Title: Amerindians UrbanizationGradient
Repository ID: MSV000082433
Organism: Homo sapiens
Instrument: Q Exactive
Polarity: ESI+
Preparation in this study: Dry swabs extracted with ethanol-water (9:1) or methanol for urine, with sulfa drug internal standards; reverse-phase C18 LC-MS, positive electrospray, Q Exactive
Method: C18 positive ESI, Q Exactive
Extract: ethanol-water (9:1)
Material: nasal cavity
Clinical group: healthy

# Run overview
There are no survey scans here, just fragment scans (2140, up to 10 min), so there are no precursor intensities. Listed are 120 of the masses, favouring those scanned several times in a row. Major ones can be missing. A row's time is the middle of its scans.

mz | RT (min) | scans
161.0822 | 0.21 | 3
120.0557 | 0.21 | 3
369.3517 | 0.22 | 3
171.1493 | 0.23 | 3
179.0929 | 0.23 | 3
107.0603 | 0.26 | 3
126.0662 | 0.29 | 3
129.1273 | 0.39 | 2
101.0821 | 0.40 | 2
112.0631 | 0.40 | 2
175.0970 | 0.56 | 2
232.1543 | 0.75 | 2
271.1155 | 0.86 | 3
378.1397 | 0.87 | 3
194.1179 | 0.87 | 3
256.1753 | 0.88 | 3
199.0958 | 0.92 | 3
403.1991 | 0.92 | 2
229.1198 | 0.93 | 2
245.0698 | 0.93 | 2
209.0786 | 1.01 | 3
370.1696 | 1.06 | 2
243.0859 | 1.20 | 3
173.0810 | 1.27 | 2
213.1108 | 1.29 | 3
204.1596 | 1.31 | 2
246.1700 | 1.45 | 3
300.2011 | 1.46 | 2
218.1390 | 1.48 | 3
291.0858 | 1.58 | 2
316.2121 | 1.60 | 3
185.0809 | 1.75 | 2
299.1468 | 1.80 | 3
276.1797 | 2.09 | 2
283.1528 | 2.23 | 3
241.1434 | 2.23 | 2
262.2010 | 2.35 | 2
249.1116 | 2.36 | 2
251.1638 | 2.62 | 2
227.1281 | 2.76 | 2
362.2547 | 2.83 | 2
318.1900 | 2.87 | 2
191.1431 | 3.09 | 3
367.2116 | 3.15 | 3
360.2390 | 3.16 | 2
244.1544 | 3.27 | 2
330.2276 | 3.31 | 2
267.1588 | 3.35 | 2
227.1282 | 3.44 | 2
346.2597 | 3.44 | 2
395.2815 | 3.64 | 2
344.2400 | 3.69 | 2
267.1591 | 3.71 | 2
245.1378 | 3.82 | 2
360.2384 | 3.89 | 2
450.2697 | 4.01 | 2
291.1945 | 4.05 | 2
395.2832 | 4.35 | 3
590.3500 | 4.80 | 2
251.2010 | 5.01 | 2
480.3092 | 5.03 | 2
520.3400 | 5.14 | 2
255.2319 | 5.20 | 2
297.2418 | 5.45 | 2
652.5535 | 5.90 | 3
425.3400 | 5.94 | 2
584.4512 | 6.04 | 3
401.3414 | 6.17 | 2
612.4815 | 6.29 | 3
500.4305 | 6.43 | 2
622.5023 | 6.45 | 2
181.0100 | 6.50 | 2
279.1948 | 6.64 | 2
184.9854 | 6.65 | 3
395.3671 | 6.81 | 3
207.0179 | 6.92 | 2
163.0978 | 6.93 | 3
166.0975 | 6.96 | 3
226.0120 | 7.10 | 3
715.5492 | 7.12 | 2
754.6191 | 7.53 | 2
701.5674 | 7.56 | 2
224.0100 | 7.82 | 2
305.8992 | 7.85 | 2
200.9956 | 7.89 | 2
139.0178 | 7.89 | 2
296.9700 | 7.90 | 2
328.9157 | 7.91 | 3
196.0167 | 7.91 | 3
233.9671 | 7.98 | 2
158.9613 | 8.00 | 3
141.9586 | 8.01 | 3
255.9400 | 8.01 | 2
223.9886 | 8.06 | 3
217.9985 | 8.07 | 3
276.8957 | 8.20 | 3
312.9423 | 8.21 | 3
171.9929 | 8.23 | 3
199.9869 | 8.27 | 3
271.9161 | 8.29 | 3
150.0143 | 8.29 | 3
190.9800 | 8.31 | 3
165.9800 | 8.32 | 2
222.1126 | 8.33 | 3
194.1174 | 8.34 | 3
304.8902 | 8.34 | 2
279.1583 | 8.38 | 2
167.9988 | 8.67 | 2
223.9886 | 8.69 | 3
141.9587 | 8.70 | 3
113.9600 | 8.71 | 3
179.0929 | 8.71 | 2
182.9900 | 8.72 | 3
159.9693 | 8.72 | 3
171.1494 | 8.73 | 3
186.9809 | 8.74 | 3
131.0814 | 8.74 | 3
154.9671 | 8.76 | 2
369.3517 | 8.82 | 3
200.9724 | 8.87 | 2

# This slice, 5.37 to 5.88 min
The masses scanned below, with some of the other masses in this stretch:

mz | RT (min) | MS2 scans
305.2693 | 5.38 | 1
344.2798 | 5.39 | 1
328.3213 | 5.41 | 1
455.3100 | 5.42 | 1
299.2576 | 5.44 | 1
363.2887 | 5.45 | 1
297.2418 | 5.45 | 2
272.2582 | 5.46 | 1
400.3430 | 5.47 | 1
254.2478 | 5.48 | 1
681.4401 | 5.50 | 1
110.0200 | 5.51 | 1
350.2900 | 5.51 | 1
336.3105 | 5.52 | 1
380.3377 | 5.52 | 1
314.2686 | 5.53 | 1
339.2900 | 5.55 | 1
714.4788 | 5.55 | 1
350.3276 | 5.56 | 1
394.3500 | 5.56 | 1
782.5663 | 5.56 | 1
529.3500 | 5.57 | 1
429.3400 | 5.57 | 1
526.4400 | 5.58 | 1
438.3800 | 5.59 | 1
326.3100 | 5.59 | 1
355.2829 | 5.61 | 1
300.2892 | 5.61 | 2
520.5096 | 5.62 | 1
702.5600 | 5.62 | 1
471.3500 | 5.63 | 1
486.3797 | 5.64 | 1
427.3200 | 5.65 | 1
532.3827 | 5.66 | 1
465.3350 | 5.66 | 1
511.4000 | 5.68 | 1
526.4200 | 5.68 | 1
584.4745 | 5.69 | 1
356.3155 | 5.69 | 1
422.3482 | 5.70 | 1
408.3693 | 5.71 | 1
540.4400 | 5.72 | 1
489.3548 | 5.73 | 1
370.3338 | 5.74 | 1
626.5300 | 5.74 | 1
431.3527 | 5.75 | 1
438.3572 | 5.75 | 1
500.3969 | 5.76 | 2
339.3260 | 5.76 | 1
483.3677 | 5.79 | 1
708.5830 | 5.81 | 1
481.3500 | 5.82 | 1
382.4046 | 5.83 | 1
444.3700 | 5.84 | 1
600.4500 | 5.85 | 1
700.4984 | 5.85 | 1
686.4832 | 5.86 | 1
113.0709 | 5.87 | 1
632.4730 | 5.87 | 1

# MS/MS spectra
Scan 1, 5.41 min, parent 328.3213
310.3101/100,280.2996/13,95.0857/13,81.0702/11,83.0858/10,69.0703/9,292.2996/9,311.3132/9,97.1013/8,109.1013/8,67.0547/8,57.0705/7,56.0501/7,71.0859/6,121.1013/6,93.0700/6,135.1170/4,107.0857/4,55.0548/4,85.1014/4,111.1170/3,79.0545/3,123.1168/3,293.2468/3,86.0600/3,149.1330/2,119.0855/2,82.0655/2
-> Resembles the [M+H]+ spectrum of SPB 17:1;O2 (m/z 286.2741); the precursor differs by +C3H6. (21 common, 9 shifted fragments) Likely C20H41NO2, observed as [M+H]+. Suggests C3H6 more (longer chain). The scaffold is a hypothesis.
Peak formulas, by exact mass:
- 310.3101 C20H40NO+ (loss of H2O)
- 292.2996 C20H38N+ (loss of 2 H2O)
- 280.2996 C19H38N+ (loss of CH4O2)
- 149.1330 C11H17+
- 135.1170 C10H15+
- 123.1168 C9H15+
- 111.1170 C8H15+
- 109.1013 C8H13+
- 107.0857 C8H11+
- 97.1013 C7H13+
- 95.0857 C7H11+
- 93.0700 C7H9+
- 86.0600 C4H8NO+
- 85.1014 C6H13+
- 83.0858 C6H11+
- 82.0655 C5H8N+
- 81.0702 C6H9+
- 79.0545 C6H7+
- 71.0859 C5H11+
- 69.0703 C5H9+
- 67.0547 C5H7+
- 57.0705 C4H9+
- 56.0501 C3H6N+
- 55.0548 C4H7+

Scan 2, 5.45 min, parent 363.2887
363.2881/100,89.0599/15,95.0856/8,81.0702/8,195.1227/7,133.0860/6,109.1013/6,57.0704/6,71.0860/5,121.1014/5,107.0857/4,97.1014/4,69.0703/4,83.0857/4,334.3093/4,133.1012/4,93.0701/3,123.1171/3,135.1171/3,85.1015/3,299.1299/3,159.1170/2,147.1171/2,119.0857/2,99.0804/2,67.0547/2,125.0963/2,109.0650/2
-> Likely formula C21H40O3 ([M+Na]+, ion C21H40NaO3+). Estimated probability 0.74.
Peak formulas, by exact mass:
- 363.2881 C21H40NaO3+ precursor
- 159.1170 C12H15+
- 147.1171 C11H15+
- 135.1171 C10H15+
- 123.1171 C9H15+
- 119.0857 C9H11+
- 109.1013 C8H13+
- 109.0650 C7H9O+
- 107.0857 C8H11+
- 99.0804 C6H11O+
- 97.1014 C7H13+
- 95.0856 C7H11+
- 93.0701 C7H9+
- 85.1015 C6H13+
- 83.0857 C6H11+
- 81.0702 C6H9+
- 71.0860 C5H11+
- 69.0703 C5H9+
- 67.0547 C5H7+
- 57.0704 C4H9+

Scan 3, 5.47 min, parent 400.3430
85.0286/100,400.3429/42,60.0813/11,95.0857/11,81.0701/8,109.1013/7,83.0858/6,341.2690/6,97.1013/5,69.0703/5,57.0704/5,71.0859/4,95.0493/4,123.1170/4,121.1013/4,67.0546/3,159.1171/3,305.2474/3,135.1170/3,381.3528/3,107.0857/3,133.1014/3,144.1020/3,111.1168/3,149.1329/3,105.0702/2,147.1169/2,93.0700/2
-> [M+H]+ of CAR 16:0, C23H45NO4 (rule-based lipid annotation).
Peak formulas, by exact mass:
- 400.3429 C23H46NO4+ precursor
- 341.2690 C20H37O4+ (loss of C3H9N)
- 109.1013 C8H13+
- 97.1013 C7H13+
- 95.0857 C7H11+
- 95.0493 C6H7O+
- 85.0286 C4H5O2+
- 83.0858 C6H11+
- 81.0701 C6H9+
- 71.0859 C5H11+
- 69.0703 C5H9+
- 60.0813 C3H10N+
- 57.0704 C4H9+

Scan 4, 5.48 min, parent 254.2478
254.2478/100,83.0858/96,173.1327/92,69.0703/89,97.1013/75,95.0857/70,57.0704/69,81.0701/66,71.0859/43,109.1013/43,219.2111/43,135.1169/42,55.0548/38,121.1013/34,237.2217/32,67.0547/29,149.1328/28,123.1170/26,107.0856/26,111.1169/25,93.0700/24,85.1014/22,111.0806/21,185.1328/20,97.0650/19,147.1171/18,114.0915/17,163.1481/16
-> Ion formula C16H32NO+; adduct and structure open. Estimated probability 1.00.
Peak formulas, by exact mass:
- 254.2478 C16H32NO+ precursor
- 237.2217 C16H29O+ (loss of NH3)
- 219.2111 C16H27+ (loss of H2O + NH3)
- 135.1169 C10H15+
- 123.1170 C9H15+ (loss of C7H17NO)
- 114.0915 C6H12NO+ (loss of C10H20)
- 111.1169 C8H15+ (loss of C8H17NO)
- 111.0806 C7H11O+ (loss of C9H21N)
- 109.1013 C8H13+ (loss of C8H19NO)
- 107.0856 C8H11+
- 97.1013 C7H13+ (loss of C9H19NO)
- 97.0650 C6H9O+ (loss of C10H23N)
- 95.0857 C7H11+ (loss of C9H21NO)
- 93.0700 C7H9+
- 85.1014 C6H13+ (loss of C10H19NO)
- 83.0858 C6H11+ (loss of C10H21NO)
- 81.0701 C6H9+ (loss of C10H23NO)
- 71.0859 C5H11+ (loss of C11H21NO)
- 69.0703 C5H9+ (loss of C11H23NO)
- 67.0547 C5H7+ (loss of C11H25NO)
- 57.0704 C4H9+ (loss of C12H23NO)
- 55.0548 C4H7+ (loss of C12H25NO)

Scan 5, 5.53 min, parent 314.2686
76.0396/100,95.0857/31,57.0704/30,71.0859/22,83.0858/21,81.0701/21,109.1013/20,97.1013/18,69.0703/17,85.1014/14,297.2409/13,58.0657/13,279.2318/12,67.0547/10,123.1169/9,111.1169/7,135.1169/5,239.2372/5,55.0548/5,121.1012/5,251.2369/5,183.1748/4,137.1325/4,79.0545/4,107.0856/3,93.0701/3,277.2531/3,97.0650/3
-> Ion formula C18H36NO3+; adduct and structure open. Estimated probability 1.00. Likely class: Carboxylic acids and derivatives.
Peak formulas, by exact mass:
- 279.2318 C18H31O2+ (loss of H2O + NH3)
- 251.2369 C17H31O+ (loss of CH5NO2)
- 239.2372 C16H31O+ (loss of C2H5NO2)
- 183.1748 C12H23O+ (loss of C6H13NO2)
- 137.1325 C10H17+ (loss of C8H19NO3)
- 135.1169 C10H15+
- 123.1169 C9H15+ (loss of C9H21NO3)
- 111.1169 C8H15+
- 109.1013 C8H13+
- 97.1013 C7H13+
- 95.0857 C7H11+
- 85.1014 C6H13+
- 83.0858 C6H11+
- 81.0701 C6H9+
- 76.0396 C2H6NO2+
- 71.0859 C5H11+
- 69.0703 C5H9+
- 67.0547 C5H7+
- 58.0657 C3H8N+
- 57.0704 C4H9+
- 55.0548 C4H7+

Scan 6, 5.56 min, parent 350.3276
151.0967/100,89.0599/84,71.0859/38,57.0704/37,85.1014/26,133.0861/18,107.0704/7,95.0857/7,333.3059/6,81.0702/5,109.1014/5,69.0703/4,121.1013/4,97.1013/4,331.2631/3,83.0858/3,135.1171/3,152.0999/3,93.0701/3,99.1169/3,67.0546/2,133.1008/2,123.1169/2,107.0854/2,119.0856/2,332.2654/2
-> Tentatively 2-[2-(2-tridecoxyethoxy)ethoxy]ethanol, CCCCCCCCCCCCCOCCOCCOCCO or a related isomer (C19H40O4, [M+NH4]+). Estimated probability 0.57. Likely class: Organooxygen compounds.
Peak formulas, by exact mass:
- 151.0967 C6H15O4+ (loss of C13H29N)
- 109.1014 C8H13+
- 107.0704 C4H11O3+
- 95.0857 C7H11+
- 85.1014 C6H13+
- 81.0702 C6H9+
- 71.0859 C5H11+
- 69.0703 C5H9+
- 57.0704 C4H9+

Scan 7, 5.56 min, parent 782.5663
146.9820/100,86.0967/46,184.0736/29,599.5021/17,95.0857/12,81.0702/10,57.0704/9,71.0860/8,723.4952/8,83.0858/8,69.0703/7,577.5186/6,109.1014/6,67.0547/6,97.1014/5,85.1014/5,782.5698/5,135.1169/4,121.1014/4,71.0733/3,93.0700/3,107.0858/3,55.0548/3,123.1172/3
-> Lipid PC 34:1 (C42H82NO8P, [M+Na]+); chains and positions are not fixed. Estimated probability 0.92.
Peak formulas, by exact mass:
- 782.5698 C42H82NNaO8P+ precursor
- 723.4952 C39H73NaO8P+ (loss of C3H9N)
- 146.9820 C2H5NaO4P+
- 109.1014 C8H13+
- 97.1014 C7H13+
- 95.0857 C7H11+
- 86.0967 C5H12N+
- 85.1014 C6H13+
- 83.0858 C6H11+
- 81.0702 C6H9+
- 71.0860 C5H11+
- 69.0703 C5H9+
- 67.0547 C5H7+
- 57.0704 C4H9+

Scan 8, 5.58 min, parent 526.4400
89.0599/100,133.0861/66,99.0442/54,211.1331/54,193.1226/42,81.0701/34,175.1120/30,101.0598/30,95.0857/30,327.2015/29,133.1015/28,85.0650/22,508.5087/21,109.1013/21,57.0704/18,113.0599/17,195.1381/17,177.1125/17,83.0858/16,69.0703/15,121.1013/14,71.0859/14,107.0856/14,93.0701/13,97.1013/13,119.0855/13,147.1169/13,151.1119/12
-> Fragments with one fitting formula: 151.1119 C10H15O+, 147.1169 C11H15+, 119.0855 C9H11+, 113.0599 C6H9O2+, 109.1013 C8H13+, 107.0856 C8H11+, 101.0598 C5H9O2+, 99.0442 C5H7O2+, 97.1013 C7H13+, 95.0857 C7H11+, 93.0701 C7H9+, 89.0599 C4H9O2+, 85.0650 C5H9O+, 83.0858 C6H11+, 81.0701 C6H9+, 71.0859 C5H11+, 69.0703 C5H9+, 57.0704 C4H9+. No formula scored well. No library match.

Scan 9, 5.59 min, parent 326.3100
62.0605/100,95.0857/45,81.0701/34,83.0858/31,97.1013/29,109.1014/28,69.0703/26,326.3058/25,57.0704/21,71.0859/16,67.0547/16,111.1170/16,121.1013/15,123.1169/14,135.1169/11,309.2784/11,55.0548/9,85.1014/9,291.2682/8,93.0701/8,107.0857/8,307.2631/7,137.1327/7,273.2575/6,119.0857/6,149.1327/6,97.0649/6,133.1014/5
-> Fragments with one fitting formula: 123.1169 C9H15+, 119.0857 C9H11+, 111.1170 C8H15+, 109.1014 C8H13+, 107.0857 C8H11+, 97.1013 C7H13+, 97.0649 C6H9O+, 95.0857 C7H11+, 93.0701 C7H9+, 85.1014 C6H13+, 83.0858 C6H11+, 81.0701 C6H9+, 71.0859 C5H11+, 69.0703 C5H9+, 67.0547 C5H7+, 62.0605 C2H8NO+, 57.0704 C4H9+, 55.0548 C4H7+. No formula scored well. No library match.

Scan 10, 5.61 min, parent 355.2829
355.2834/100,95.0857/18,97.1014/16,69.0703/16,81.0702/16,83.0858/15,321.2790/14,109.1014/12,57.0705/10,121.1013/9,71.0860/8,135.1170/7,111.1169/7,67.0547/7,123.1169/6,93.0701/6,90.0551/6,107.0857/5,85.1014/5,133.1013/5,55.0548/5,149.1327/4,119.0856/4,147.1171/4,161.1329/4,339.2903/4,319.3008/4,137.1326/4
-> Appears at about the same time as scan 6, and the two masses fit one molecule, C19H40O4, as [M+NH4]+ there and [M+Na]+ here. Going by this scan only: Likely formula C21H38O4 ([M+H]+, ion C21H39O4+). Estimated probability 0.92. Likely class: Fatty Acyls.
Peak formulas, by exact mass:
- 355.2834 C21H39O4+ precursor
- 161.1329 C12H17+
- 149.1327 C11H17+
- 147.1171 C11H15+
- 137.1326 C10H17+
- 135.1170 C10H15+
- 123.1169 C9H15+
- 119.0856 C9H11+
- 111.1169 C8H15+
- 109.1014 C8H13+
- 107.0857 C8H11+
- 97.1014 C7H13+
- 95.0857 C7H11+
- 93.0701 C7H9+
- 85.1014 C6H13+
- 83.0858 C6H11+
- 81.0702 C6H9+
- 71.0860 C5H11+
- 69.0703 C5H9+
- 67.0547 C5H7+
- 57.0705 C4H9+
- 55.0548 C4H7+

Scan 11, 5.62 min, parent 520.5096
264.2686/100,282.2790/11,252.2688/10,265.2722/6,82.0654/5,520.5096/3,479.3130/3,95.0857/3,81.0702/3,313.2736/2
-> Lipid: Cer 18:1;O2/16:0 (C34H67NO3, [M+H-H2O]+).
Peak formulas, by exact mass:
- 520.5096 C34H66NO2+ precursor
- 282.2790 C18H36NO+
- 264.2686 C18H34N+
- 252.2688 C17H34N+
- 82.0654 C5H8N+

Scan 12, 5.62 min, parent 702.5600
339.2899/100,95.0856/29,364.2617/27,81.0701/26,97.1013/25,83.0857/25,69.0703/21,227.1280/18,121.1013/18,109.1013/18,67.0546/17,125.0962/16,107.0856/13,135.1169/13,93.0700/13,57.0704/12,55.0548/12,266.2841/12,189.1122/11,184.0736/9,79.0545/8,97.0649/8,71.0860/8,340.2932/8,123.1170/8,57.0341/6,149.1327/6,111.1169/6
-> Fragments with one fitting formula: 149.1327 C11H17+, 135.1169 C10H15+, 123.1170 C9H15+, 111.1169 C8H15+, 109.1013 C8H13+, 107.0856 C8H11+, 97.1013 C7H13+, 97.0649 C6H9O+, 95.0856 C7H11+, 93.0700 C7H9+, 83.0857 C6H11+, 81.0701 C6H9+, 79.0545 C6H7+, 71.0860 C5H11+, 69.0703 C5H9+, 67.0546 C5H7+, 57.0704 C4H9+, 57.0341 C3H5O+, 55.0548 C4H7+. No formula scored well. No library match.

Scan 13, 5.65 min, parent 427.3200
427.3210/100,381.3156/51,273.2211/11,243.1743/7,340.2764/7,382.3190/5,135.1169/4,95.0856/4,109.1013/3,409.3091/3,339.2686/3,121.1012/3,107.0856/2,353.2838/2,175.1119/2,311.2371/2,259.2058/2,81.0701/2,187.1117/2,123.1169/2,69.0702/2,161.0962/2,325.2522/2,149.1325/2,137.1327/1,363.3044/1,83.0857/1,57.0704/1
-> Ion formula C28H43O3+; adduct and structure open. Estimated probability 0.99.
Peak formulas, by exact mass:
- 427.3210 C28H43O3+ precursor
- 409.3091 C28H41O2+ (loss of H2O)
- 381.3156 C27H41O+ (loss of CH2O2)
- 353.2838 C25H37O+ (loss of C3H6O2)
- 340.2764 C24H36O+•
- 339.2686 C24H35O+ (loss of C4H8O2)
- 311.2371 C22H31O+ (loss of C6H12O2)
- 273.2211 C19H29O+ (loss of C9H14O2)
- 259.2058 C18H27O+ (loss of C10H16O2)
- 243.1743 C17H23O+ (loss of C11H20O2)
- 175.1119 C12H15O+
- 135.1169 C10H15+
- 109.1013 C8H13+
- 107.0856 C8H11+
- 95.0856 C7H11+
- 81.0701 C6H9+

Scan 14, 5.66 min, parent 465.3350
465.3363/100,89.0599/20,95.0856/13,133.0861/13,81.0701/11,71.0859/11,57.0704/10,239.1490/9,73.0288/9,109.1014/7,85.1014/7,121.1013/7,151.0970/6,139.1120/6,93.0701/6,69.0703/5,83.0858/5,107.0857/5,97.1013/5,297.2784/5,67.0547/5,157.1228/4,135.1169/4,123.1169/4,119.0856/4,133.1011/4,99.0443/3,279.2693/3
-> Likely formula C29H46O3 ([M+Na]+, ion C29H46NaO3+). Estimated probability 0.72.
Possible structures for C29H46O3 [M+Na]+ (probability):
- Testosterone decanoate, CCCCCCCCCC(=O)OC1CCC2C3CCC4=CC(=O)CCC4(C)C3CCC12C, p=0.09
- 7-dehydroporiferasterol peroxide, CCC(C=CC(C)C1CCC2C1(C)CCC1C23C=CC2(CC(O)CCC12C)OO3)C(C)C, p=0.04
- other, p=0.87
Peak formulas, by exact mass:
- 465.3363 C29H46NaO3+ precursor
- 297.2784 C19H37O2+ (loss of C10H9NaO)
- 279.2693 C19H35O+ (loss of C10H11NaO2)
- 157.1228 C9H17O2+
- 139.1120 C9H15O+
- 135.1169 C10H15+
- 123.1169 C9H15+
- 119.0856 C9H11+
- 109.1014 C8H13+
- 107.0857 C8H11+
- 99.0443 C5H7O2+
- 97.1013 C7H13+
- 95.0856 C7H11+
- 93.0701 C7H9+
- 85.1014 C6H13+
- 83.0858 C6H11+
- 81.0701 C6H9+
- 73.0288 C3H5O2+
- 71.0859 C5H11+
- 69.0703 C5H9+
- 67.0547 C5H7+
- 57.0704 C4H9+

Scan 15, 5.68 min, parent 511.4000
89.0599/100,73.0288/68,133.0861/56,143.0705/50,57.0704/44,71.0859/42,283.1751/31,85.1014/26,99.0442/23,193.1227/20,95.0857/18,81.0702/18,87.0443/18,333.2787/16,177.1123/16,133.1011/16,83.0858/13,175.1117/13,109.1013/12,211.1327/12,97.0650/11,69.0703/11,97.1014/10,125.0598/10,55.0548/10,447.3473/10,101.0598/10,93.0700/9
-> Best ion formula, uncertain: C30H55O6+. This ion alone may not settle the call. Estimated probability 0.52.
Peak formulas, by exact mass:
- 447.3473 C28H47O4+
- 333.2787 C22H37O2+ (loss of C8H18O4)
- 211.1327 C12H19O3+
- 193.1227 C12H17O2+
- 175.1117 C12H15O+
- 143.0705 C7H11O3+
- 125.0598 C7H9O2+
- 109.1013 C8H13+
- 101.0598 C5H9O2+
- 99.0442 C5H7O2+
- 97.1014 C7H13+
- 97.0650 C6H9O+
- 95.0857 C7H11+
- 93.0700 C7H9+
- 87.0443 C4H7O2+
- 85.1014 C6H13+
- 83.0858 C6H11+
- 81.0702 C6H9+
- 73.0288 C3H5O2+
- 71.0859 C5H11+
- 69.0703 C5H9+
- 57.0704 C4H9+
- 55.0548 C4H7+

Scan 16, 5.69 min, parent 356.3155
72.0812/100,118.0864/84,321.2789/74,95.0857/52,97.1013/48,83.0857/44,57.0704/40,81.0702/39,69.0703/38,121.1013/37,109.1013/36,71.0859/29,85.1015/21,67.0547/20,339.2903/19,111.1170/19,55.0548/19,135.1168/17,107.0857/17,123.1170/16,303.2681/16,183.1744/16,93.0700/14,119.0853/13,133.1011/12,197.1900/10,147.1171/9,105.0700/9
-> Ion formula C21H42NO3+; adduct and structure open. Estimated probability 1.00. Likely class: Carboxylic acids and derivatives.
Peak formulas, by exact mass:
- 339.2903 C21H39O3+ (loss of NH3)
- 321.2789 C21H37O2+ (loss of H2O + NH3)
- 303.2681 C21H35O+ (loss of 2 H2O + NH3)
- 197.1900 C13H25O+ (loss of C8H17NO2)
- 183.1744 C12H23O+ (loss of C9H19NO2)
- 147.1171 C11H15+
- 135.1168 C10H15+
- 123.1170 C9H15+
- 119.0853 C9H11+
- 118.0864 C5H12NO2+
- 111.1170 C8H15+
- 109.1013 C8H13+
- 107.0857 C8H11+
- 105.0700 C8H9+
- 97.1013 C7H13+
- 95.0857 C7H11+
- 93.0700 C7H9+
- 85.1015 C6H13+
- 83.0857 C6H11+
- 81.0702 C6H9+
- 72.0812 C4H10N+
- 71.0859 C5H11+
- 69.0703 C5H9+
- 67.0547 C5H7+
- 57.0704 C4H9+
- 55.0548 C4H7+

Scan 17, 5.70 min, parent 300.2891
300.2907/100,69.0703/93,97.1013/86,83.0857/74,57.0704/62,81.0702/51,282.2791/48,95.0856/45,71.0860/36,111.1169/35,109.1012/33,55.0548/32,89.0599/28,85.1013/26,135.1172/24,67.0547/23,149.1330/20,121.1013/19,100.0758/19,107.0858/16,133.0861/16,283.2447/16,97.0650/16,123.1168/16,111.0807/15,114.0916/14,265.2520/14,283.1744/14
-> Ion formula C18H38NO2+; adduct and structure open. Estimated probability 1.00. Likely class: Fatty Acyls.
Peak formulas, by exact mass:
- 300.2907 C18H38NO2+ precursor
- 282.2791 C18H36NO+ (loss of H2O)
- 265.2520 C18H33O+ (loss of H2O + NH3)
- 149.1330 C11H17+
- 135.1172 C10H15+
- 123.1168 C9H15+
- 114.0916 C6H12NO+ (loss of C12H26O)
- 111.1169 C8H15+ (loss of C10H23NO2)
- 111.0807 C7H11O+
- 109.1012 C8H13+
- 107.0858 C8H11+
- 100.0758 C5H10NO+
- 97.1013 C7H13+
- 97.0650 C6H9O+
- 95.0856 C7H11+
- 85.1013 C6H13+
- 83.0857 C6H11+
- 81.0702 C6H9+
- 71.0860 C5H11+
- 69.0703 C5H9+
- 67.0547 C5H7+
- 57.0704 C4H9+
- 55.0548 C4H7+

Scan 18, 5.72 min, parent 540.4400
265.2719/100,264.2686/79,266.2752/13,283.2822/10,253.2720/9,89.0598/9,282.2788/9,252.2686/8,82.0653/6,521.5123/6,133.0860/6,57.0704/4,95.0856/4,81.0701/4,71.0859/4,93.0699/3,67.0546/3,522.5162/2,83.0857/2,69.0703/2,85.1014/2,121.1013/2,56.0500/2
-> Fragments with one fitting formula: 89.0598 C4H9O2+, 82.0653 C5H8N+. No formula scored well. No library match.

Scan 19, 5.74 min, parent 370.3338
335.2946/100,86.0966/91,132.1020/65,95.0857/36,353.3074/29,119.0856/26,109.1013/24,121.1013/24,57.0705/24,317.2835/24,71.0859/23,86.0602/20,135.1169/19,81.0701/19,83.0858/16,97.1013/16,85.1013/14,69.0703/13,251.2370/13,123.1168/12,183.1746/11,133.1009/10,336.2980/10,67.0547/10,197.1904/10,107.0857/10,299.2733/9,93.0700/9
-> Neutral losses: NH3 to 353.3074. Fragments with one fitting formula: 135.1169 C10H15+, 132.1020 C6H14NO2+, 123.1168 C9H15+, 119.0856 C9H11+, 109.1013 C8H13+, 107.0857 C8H11+, 97.1013 C7H13+, 95.0857 C7H11+, 93.0700 C7H9+, 86.0966 C5H12N+, 86.0602 C4H8NO+, 85.1013 C6H13+, 83.0858 C6H11+, 81.0701 C6H9+, 71.0859 C5H11+, 69.0703 C5H9+, 67.0547 C5H7+, 57.0705 C4H9+. No formula scored well. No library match.

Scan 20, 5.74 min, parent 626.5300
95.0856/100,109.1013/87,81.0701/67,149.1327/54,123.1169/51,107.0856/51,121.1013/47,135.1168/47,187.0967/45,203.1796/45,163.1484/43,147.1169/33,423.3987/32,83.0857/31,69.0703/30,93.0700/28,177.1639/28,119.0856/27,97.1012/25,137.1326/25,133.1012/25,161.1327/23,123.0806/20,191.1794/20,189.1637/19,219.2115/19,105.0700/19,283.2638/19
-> Tentative formulas, best first: C44H68NO+, score 0.58. Under C44H68NO+: assigned product ions: 423.3987 C31H51+, 219.2115 C16H27+, 203.1796 C15H23+, 191.1794 C14H23+, 189.1637 C14H21+, 177.1639 C13H21+, 163.1484 C12H19+, 161.1327 C12H17+, 149.1327 C11H17+, 147.1169 C11H15+, 137.1326 C10H17+, 135.1168 C10H15+, 123.1169 C9H15+, 119.0856 C9H11+, 109.1013 C8H13+, 107.0856 C8H11+, 105.0700 C8H9+, 97.1012 C7H13+, 95.0856 C7H11+, 93.0700 C7H9+, 83.0857 C6H11+, 81.0701 C6H9+, 69.0703 C5H9+. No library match.

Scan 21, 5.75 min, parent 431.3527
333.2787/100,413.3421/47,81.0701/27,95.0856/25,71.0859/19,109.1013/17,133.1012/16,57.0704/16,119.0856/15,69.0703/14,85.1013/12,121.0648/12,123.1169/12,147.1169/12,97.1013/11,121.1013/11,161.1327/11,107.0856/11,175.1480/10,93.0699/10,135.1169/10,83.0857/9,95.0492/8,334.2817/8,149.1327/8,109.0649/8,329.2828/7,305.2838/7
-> Best ion formula, uncertain: C28H47O3+. Estimated probability 0.81.
Peak formulas, by exact mass:
- 413.3421 C28H45O2+ (loss of H2O)
- 333.2787 C22H37O2+ (loss of C6H10O)
- 329.2828 C23H37O+ (loss of C5H10O2)
- 305.2838 C21H37O+ (loss of C7H10O2)
- 175.1480 C13H19+
- 161.1327 C12H17+
- 149.1327 C11H17+
- 147.1169 C11H15+
- 135.1169 C10H15+
- 123.1169 C9H15+
- 121.0648 C8H9O+
- 119.0856 C9H11+
- 109.1013 C8H13+
- 109.0649 C7H9O+
- 107.0856 C8H11+
- 97.1013 C7H13+
- 95.0856 C7H11+
- 95.0492 C6H7O+
- 93.0699 C7H9+
- 85.1013 C6H13+
- 83.0857 C6H11+
- 81.0701 C6H9+
- 71.0859 C5H11+
- 69.0703 C5H9+
- 57.0704 C4H9+

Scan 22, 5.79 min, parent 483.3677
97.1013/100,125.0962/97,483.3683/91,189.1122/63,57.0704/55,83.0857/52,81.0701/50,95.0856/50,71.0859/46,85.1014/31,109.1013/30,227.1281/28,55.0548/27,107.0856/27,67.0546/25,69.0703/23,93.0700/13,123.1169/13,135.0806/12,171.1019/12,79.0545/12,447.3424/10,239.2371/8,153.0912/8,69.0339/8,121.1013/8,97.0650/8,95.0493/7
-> Best ion formula, uncertain: C28H51O6+. Possibly formed in the source. Estimated probability 0.84.
Peak formulas, by exact mass:
- 483.3683 C28H51O6+ precursor
- 239.2371 C16H31O+
- 227.1281 C12H19O4+
- 189.1122 C9H17O4+
- 171.1019 C9H15O3+
- 153.0912 C9H13O2+
- 135.0806 C9H11O+
- 123.1169 C9H15+
- 109.1013 C8H13+
- 107.0856 C8H11+
- 97.1013 C7H13+
- 97.0650 C6H9O+
- 95.0856 C7H11+
- 95.0493 C6H7O+
- 93.0700 C7H9+
- 85.1014 C6H13+
- 83.0857 C6H11+
- 81.0701 C6H9+
- 79.0545 C6H7+
- 71.0859 C5H11+
- 69.0703 C5H9+
- 69.0339 C4H5O+
- 67.0546 C5H7+
- 57.0704 C4H9+
- 55.0548 C4H7+

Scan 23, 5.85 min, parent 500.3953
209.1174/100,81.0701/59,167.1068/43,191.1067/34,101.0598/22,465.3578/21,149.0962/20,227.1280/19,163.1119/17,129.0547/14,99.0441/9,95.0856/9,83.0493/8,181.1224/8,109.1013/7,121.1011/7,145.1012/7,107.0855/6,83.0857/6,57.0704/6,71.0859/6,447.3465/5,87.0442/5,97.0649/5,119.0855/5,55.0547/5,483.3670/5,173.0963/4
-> Ion formula C28H54NO6+; adduct and structure open. Estimated probability 1.00.
Peak formulas, by exact mass:
- 483.3670 C28H51O6+ (loss of NH3)
- 465.3578 C28H49O5+ (loss of H2O + NH3)
- 447.3465 C28H47O4+ (loss of 2 H2O + NH3)
- 227.1280 C12H19O4+
- 209.1174 C12H17O3+
- 191.1067 C12H15O2+
- 181.1224 C11H17O2+
- 173.0963 C12H13O+
- 167.1068 C10H15O2+
- 163.1119 C11H15O+
- 149.0962 C10H13O+
- 145.1012 C11H13+
- 129.0547 C6H9O3+
- 119.0855 C9H11+
- 109.1013 C8H13+
- 107.0855 C8H11+
- 101.0598 C5H9O2+
- 99.0441 C5H7O2+
- 97.0649 C6H9O+
- 95.0856 C7H11+
- 87.0442 C4H7O2+
- 83.0857 C6H11+
- 83.0493 C5H7O+
- 81.0701 C6H9+
- 71.0859 C5H11+
- 57.0704 C4H9+
- 55.0547 C4H7+

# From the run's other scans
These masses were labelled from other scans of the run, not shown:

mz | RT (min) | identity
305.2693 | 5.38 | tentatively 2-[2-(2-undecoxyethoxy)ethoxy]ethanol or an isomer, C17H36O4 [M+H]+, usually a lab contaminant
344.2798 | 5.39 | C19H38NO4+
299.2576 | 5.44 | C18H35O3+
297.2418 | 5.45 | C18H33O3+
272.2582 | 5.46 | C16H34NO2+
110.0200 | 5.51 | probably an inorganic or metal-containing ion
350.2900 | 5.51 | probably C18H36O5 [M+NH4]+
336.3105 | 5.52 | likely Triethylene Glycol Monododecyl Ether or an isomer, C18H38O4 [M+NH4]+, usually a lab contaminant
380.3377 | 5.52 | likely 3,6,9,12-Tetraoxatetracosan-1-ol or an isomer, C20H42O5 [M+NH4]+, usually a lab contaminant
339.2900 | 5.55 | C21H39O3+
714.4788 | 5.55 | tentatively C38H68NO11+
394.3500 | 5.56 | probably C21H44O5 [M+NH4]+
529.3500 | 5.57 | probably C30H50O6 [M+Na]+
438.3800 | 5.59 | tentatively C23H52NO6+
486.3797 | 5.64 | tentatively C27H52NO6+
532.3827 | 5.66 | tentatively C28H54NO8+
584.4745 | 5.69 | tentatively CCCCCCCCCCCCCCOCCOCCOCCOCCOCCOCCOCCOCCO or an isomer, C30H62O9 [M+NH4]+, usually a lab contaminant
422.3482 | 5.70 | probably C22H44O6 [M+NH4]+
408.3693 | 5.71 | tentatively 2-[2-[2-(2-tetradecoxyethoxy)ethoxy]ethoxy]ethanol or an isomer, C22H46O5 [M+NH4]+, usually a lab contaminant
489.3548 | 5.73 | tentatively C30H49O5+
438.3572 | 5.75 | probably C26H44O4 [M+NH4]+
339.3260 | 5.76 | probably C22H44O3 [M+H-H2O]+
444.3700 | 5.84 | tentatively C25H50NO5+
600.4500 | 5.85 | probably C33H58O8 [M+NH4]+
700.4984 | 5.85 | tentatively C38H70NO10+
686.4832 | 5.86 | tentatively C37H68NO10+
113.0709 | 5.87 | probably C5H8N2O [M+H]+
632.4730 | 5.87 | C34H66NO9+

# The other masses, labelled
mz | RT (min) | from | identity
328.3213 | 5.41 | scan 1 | probably C20H41NO2 [M+H]+
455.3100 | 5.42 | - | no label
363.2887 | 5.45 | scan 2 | probably C21H40O3 [M+Na]+
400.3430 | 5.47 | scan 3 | CAR 16:0, C23H45NO4 [M+H]+
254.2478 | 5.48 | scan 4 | C16H32NO+
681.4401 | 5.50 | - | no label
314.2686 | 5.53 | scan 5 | C18H36NO3+
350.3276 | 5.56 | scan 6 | tentatively 2-[2-(2-tridecoxyethoxy)ethoxy]ethanol or an isomer, C19H40O4 [M+NH4]+, usually a lab contaminant
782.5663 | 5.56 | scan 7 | PC 34:1, C42H82NO8P [M+Na]+
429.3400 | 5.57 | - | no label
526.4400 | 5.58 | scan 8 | no label
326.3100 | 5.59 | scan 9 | no label
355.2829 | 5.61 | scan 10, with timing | probably C21H38O4 [M+H]+, though it may just be [M+Na]+ of the molecule that gives 350.3276 (tentatively 2-[2-(2-tridecoxyethoxy)ethoxy]ethanol or an isomer), usually a lab contaminant
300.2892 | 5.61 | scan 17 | C18H38NO2+
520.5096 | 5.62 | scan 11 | Cer 18:1;O2/16:0, C34H67NO3 [M+H-H2O]+
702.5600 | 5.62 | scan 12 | no label
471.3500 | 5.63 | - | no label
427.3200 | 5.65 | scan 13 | C28H43O3+
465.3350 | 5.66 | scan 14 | probably C29H46O3 [M+Na]+
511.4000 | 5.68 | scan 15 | tentatively C30H55O6+
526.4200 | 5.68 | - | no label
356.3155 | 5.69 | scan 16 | C21H42NO3+
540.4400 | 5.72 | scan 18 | no label
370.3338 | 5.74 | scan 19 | no label
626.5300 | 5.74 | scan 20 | no label
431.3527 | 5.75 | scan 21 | tentatively C28H47O3+
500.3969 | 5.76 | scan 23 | C28H54NO6+
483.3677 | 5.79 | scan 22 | tentatively C28H51O6+
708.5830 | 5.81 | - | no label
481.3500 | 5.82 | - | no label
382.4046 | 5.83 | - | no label